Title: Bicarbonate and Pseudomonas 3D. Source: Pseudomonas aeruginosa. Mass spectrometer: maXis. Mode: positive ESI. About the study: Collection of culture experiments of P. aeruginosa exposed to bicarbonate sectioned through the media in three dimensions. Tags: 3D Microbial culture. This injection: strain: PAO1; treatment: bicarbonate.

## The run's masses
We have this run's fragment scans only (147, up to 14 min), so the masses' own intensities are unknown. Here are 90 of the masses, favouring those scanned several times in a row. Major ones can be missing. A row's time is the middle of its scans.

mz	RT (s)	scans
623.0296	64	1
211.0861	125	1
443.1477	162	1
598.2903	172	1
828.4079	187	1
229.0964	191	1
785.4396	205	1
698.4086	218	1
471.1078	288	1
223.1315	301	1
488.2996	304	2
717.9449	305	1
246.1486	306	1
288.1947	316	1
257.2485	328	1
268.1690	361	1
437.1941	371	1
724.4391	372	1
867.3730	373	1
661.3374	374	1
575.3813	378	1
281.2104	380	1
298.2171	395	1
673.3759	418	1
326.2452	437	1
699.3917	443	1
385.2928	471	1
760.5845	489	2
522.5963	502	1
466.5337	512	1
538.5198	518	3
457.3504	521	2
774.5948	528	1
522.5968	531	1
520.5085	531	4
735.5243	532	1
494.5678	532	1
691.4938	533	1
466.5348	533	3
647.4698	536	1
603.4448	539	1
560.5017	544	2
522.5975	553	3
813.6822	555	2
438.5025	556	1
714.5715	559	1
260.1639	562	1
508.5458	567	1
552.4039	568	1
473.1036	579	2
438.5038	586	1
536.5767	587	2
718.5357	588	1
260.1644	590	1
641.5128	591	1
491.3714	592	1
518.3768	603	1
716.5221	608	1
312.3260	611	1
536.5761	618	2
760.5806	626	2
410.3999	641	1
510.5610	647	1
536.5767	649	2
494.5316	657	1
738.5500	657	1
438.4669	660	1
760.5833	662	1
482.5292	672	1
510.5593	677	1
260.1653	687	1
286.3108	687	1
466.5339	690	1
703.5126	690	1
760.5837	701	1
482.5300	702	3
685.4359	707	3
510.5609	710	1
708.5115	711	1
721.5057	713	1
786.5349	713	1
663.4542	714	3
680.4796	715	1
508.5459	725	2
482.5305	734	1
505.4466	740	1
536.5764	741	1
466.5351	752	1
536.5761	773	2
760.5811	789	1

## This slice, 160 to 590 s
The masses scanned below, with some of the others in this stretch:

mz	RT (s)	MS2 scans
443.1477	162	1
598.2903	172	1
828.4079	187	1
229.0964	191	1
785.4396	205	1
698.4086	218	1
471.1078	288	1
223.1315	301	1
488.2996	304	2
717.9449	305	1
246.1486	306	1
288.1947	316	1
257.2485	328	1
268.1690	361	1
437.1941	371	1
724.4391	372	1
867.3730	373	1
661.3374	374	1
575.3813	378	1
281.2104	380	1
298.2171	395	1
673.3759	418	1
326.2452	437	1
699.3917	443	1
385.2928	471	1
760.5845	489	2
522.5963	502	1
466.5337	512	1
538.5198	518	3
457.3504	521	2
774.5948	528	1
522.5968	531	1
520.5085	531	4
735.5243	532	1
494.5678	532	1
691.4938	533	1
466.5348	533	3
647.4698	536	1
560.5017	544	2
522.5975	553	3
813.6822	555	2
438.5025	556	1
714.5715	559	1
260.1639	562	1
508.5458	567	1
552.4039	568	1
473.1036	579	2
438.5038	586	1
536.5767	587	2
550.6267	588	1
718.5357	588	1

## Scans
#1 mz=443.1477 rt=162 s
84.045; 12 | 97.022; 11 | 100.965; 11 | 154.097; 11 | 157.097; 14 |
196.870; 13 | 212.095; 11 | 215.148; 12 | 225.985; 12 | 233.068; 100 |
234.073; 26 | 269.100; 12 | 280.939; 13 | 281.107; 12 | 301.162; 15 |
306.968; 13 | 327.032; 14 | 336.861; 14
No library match. Formula: undetermined. By mass alone: 84.045 C4H6NO+.

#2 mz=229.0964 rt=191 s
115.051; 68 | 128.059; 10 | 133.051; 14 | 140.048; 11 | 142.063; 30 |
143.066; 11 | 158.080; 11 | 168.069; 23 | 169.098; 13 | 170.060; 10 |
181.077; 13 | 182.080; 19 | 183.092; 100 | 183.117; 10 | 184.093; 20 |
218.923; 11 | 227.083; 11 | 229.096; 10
Composition C13H13N2O2+; not identified further. A better scan would help confirm this. Estimated probability 0.96.
Peak assignments: 115.051: C4H7N2O2+; 168.069: C11H8N2+•; 170.060: C11H8NO+; 181.077: C12H9N2+; 183.092: C12H11N2+; 229.096: C13H13N2O2+ (precursor)

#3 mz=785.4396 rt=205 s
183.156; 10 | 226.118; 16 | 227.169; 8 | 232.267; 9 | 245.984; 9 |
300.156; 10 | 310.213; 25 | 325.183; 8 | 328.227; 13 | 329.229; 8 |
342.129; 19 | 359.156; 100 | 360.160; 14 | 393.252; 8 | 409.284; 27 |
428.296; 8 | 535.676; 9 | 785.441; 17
Likely formula C35H60N8O12 ([M+H]+, ion C35H61N8O12+). A better scan would help confirm this. Estimated probability 0.90.
Peak assignments: 226.118: C10H16N3O3+; 310.213: C16H28N3O3+; 328.227: C21H30NO2+; 329.229: C14H29N6O3+; 785.441: C35H61N8O12+ (precursor)

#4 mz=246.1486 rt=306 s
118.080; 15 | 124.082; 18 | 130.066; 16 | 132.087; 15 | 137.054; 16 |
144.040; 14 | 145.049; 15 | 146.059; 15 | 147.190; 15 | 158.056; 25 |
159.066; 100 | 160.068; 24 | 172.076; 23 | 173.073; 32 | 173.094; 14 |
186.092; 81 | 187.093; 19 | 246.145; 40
Likely formula C15H19NO2 ([M+H]+, ion C15H20NO2+). Some main peaks are unassigned, so the spectrum may be mixed.

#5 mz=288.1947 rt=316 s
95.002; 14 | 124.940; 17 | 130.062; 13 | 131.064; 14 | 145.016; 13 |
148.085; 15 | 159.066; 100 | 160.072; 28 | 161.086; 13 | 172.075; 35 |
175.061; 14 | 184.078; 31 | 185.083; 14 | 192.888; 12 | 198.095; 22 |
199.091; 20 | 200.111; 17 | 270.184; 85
Best ion formula, uncertain: C18H26NO2+. Some main peaks are unassigned, so the spectrum may be mixed.

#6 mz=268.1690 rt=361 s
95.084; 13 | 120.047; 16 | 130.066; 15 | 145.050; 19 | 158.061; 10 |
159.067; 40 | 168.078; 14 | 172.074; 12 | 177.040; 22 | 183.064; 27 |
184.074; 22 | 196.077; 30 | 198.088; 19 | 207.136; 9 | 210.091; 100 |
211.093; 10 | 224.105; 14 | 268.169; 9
Likely formula C18H21NO ([M+H]+, ion C18H22NO+). Estimated probability 0.81.
Peak assignments: 130.066: C9H8N+; 158.061: C10H8NO+; 159.067: C10H9NO+•; 172.074: C11H10NO+; 210.091: C14H12NO+; 224.105: C15H14NO+; 268.169: C18H22NO+ (precursor)

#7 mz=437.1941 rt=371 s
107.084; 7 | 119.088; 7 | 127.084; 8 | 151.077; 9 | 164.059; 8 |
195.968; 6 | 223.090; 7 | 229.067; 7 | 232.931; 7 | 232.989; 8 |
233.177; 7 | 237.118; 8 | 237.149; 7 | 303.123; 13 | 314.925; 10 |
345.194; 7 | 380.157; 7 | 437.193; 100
Best ion formula, uncertain: C24H30NaO6+. A better scan would help confirm this.

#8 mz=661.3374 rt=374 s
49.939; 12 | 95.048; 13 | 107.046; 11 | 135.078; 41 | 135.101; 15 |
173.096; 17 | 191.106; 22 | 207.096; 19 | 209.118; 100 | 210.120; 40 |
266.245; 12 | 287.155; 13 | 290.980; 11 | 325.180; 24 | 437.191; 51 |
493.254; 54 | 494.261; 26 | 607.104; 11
Best ion formula, uncertain: C39H49O9+. Estimated probability 0.57.
Peak assignments: 95.048: C6H7O+; 135.101: C6H15O3+; 173.096: C12H13O+; 191.106: C12H15O2+; 209.118: C12H17O3+; 325.180: C21H25O3+; 493.254: C30H37O6+; 494.261: C37H34O+•
Possible structures for C39H48O9 [M+H]+ (probability): CC(C)(c1ccc(OCC(O)CO)cc1)c1ccc(OCC(O)COc2ccc(C(C)(C)c3ccc(OCC(O)CO)cc3)cc2)cc1 0.20; COC(O)COc1ccc(C(C)(C)c2ccc(OCC(O)COc3ccc(C(C)(C)c4ccc(OCC(O)OC)cc4)cc3)cc2)cc1 0.07; C=C(C)C(=O)OCC(O)COc1c(C)cc(C)cc1Cc1cc(C)cc(Cc2cc(C)cc(C)c2O)c1OCC(O)COC(=O)C(=C)C 0.05; C=C(C)C(=O)OCC(O)COc1c(C)cc(C)cc1Cc1cc(C)cc(Cc2cc(C)cc(C)c2OCC(O)COC(=O)C(=C)C)c1O 0.04; other 0.64

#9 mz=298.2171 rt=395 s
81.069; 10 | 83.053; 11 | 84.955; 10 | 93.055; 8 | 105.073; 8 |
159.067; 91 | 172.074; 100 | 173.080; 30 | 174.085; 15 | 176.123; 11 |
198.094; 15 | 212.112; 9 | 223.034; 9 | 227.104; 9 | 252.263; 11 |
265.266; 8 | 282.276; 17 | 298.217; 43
Likely formula C20H27NO ([M+H]+, ion C20H28NO+). Some main peaks are unassigned, so the spectrum may be mixed.

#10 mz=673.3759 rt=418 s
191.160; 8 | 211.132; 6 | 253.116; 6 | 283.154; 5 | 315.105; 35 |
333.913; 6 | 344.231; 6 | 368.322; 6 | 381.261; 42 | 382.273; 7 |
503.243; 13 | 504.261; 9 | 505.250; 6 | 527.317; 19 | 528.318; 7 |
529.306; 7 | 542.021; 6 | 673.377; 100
Best ion formula, uncertain: C32H58NaO13+. Estimated probability 0.57. Class: Fatty Acyls.
Peak assignments: 211.132: C12H19O3+; 283.154: C15H23O5+; 344.231: C20H33NaO3+•; 382.273: C22H38O5+•; 503.243: C22H40NaO11+; 527.317: C26H48NaO9+; 673.377: C32H58NaO13+ (precursor)
Possible structures for C32H58O13 [M+Na]+ (probability): Rha-Rha-C10-C10, CCCCCCCC(CC(=O)O)OC(=O)CC(CCCCCCC)OC1OC(C)C(O)C(O)C1OC1OC(C)C(O)C(O)C1O 0.38; CCCCCCCC(CC(=O)O)OC(=O)CC(CCCCCCC)OC1OC(C)C(O)C(OC2OC(C)C(O)C(O)C2O)C1O 0.04; CCCCCC(C)C(CC(=O)O)OC(=O)CC(OC1OC(C)C(O)C(O)C1OC1OC(C)C(O)C(O)C1O)C(C)CCCCC 0.03; other 0.55

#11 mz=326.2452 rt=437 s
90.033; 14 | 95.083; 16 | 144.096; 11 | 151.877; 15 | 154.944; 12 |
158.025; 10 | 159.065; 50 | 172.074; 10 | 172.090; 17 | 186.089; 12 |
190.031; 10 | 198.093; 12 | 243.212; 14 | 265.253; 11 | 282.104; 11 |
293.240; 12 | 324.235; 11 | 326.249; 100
Composition C22H32NO+; not identified further. A better scan would help confirm this.

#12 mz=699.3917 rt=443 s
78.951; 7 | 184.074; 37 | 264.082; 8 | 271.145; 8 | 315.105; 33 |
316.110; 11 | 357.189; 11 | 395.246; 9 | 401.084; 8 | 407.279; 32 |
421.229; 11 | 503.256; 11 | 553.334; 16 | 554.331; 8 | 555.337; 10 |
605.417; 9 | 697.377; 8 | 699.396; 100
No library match. Formula: undetermined. Precursor loses C6H10O4 to 553.334.

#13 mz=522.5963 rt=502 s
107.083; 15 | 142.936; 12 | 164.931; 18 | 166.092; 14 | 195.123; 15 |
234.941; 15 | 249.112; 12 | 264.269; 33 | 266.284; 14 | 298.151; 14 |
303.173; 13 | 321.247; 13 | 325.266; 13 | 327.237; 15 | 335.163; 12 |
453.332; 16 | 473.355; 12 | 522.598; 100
Best ion formula, uncertain: C36H76N+. Some main peaks are unassigned, so the spectrum may be mixed.

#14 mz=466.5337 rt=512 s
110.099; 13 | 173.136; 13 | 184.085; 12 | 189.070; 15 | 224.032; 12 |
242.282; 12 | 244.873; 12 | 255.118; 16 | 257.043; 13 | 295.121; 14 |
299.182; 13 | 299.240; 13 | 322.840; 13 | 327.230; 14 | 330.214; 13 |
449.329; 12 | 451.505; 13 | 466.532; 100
Best ion formula, uncertain: C32H68N+. Some main peaks are unassigned, so the spectrum may be mixed.

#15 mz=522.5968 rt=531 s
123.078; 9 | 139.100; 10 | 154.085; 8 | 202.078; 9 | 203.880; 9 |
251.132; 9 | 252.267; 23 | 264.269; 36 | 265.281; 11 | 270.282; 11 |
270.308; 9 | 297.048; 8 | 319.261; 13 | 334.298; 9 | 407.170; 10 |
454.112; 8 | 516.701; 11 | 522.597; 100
Best ion formula, uncertain: C36H76N+.

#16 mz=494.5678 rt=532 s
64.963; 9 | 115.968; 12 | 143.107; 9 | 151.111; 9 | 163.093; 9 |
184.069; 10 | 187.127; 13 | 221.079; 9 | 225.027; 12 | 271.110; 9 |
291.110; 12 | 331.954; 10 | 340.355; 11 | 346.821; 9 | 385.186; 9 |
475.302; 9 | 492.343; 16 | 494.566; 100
Best ion formula, uncertain: C34H72N+. A better scan would help confirm this.

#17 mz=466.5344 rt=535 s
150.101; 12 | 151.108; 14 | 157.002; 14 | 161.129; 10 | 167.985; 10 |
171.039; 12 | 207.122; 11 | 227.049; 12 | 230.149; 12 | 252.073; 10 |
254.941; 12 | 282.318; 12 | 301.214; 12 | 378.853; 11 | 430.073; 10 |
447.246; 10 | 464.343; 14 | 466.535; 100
Best ion formula, uncertain: C32H68N+. Some main peaks are unassigned, so the spectrum may be mixed.

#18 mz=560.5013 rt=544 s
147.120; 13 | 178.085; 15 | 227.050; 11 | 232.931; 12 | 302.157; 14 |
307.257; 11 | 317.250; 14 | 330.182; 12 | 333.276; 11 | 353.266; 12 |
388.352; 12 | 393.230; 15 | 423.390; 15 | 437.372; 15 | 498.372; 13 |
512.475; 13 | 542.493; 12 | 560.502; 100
Composition C34H67NNaO3+; not identified further. This ion alone may not settle the call.

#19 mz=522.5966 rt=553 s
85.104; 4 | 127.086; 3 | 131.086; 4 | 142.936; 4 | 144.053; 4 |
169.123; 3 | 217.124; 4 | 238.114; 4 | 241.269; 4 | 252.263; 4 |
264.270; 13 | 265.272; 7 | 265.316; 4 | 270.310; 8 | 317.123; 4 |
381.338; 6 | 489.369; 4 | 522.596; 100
Best ion formula, uncertain: C36H76N+.

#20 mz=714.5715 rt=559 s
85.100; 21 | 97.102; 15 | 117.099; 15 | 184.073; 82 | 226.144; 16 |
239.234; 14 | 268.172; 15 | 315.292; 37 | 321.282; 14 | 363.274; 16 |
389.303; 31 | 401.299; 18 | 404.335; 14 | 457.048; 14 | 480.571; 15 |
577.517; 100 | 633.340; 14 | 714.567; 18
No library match. Formula: undetermined. By mass alone: 97.102 C7H13+, 85.100 C6H13+.

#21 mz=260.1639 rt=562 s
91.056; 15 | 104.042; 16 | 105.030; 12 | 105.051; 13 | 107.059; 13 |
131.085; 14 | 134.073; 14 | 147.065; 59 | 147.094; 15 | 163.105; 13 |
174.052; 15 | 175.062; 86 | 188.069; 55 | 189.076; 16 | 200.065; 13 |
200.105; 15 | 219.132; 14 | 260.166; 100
Composition C16H22NO2+; not identified further. A better scan would help confirm this. Some main peaks are unassigned, so the spectrum may be mixed.

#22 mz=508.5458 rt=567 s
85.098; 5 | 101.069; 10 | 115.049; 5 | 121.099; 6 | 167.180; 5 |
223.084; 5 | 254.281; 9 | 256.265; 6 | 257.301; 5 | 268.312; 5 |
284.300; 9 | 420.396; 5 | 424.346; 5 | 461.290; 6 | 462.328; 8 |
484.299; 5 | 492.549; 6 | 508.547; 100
Best ion formula, uncertain: C34H70NO+. A better scan would help confirm this.

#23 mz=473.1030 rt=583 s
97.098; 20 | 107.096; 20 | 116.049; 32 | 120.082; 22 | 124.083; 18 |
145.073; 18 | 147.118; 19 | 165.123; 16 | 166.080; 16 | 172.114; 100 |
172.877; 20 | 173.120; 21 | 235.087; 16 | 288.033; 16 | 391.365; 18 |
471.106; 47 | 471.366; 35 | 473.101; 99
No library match. Formula: undetermined. By mass alone: 165.123 C6H17N2O3+, 147.118 C11H15+, 120.082 C8H10N+, 116.049 C8H6N+. Possible markers: 120.082 (phenylalanine immonium).

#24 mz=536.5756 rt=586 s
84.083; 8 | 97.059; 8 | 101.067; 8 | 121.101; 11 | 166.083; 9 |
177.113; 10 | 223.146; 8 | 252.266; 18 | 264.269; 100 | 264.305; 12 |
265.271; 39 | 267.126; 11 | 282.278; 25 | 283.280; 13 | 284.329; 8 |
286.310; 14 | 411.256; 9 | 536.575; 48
Best ion formula, uncertain: C36H74NO+. Estimated probability 0.54.
Peak assignments: 121.101: C9H13+; 264.269: C18H34N+; 282.278: C18H36NO+; 284.329: C19H42N+; 286.310: C18H40NO+; 536.575: C36H74NO+ (precursor)

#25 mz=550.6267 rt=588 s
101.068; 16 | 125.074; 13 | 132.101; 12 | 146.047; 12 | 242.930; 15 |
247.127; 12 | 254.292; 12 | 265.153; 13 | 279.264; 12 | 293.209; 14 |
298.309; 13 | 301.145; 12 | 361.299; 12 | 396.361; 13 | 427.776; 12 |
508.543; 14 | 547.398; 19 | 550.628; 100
Best ion formula, uncertain: C38H80N+. A better scan would help confirm this. Some main peaks are unassigned, so the spectrum may be mixed.

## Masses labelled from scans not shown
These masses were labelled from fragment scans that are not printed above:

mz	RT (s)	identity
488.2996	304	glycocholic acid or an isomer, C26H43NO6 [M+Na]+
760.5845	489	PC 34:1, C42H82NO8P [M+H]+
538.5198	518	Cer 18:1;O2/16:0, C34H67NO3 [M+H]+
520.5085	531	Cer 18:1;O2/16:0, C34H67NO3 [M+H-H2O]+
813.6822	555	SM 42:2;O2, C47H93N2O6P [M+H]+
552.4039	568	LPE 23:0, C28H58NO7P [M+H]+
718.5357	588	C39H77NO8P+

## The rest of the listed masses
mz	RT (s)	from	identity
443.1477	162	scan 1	no label
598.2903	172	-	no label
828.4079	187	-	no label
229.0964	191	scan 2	probably C13H13N2O2+
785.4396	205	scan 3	probably C35H60N8O12 [M+H]+
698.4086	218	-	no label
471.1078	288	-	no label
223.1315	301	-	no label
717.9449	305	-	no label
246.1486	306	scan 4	probably C15H19NO2 [M+H]+ (the spectrum may be mixed)
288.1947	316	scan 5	tentatively C18H26NO2+ (the spectrum may be mixed)
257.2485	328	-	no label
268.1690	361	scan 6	probably C18H21NO [M+H]+
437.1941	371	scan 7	tentatively C24H30NaO6+
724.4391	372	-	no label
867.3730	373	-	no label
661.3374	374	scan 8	tentatively C39H49O9+
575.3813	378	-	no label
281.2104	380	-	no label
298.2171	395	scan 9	probably C20H27NO [M+H]+ (the spectrum may be mixed)
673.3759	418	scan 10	tentatively C32H58NaO13+
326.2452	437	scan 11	probably C22H32NO+
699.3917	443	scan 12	no label
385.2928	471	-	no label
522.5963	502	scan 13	tentatively C36H76N+ (the spectrum may be mixed)
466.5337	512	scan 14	tentatively C32H68N+ (the spectrum may be mixed)
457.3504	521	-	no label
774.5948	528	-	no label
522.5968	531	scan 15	tentatively C36H76N+
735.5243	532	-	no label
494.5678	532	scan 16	tentatively C34H72N+
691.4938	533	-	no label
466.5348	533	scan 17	tentatively C32H68N+ (the spectrum may be mixed)
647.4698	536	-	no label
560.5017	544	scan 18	probably C34H67NNaO3+
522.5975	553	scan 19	tentatively C36H76N+
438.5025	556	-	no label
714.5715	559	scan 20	no label
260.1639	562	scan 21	probably C16H22NO2+ (the spectrum may be mixed)
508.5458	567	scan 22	tentatively C34H70NO+
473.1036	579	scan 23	no label
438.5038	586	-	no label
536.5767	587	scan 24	tentatively C36H74NO+
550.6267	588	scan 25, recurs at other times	tentatively C38H80N+ (the spectrum may be mixed) (perhaps background, or a peak's tail)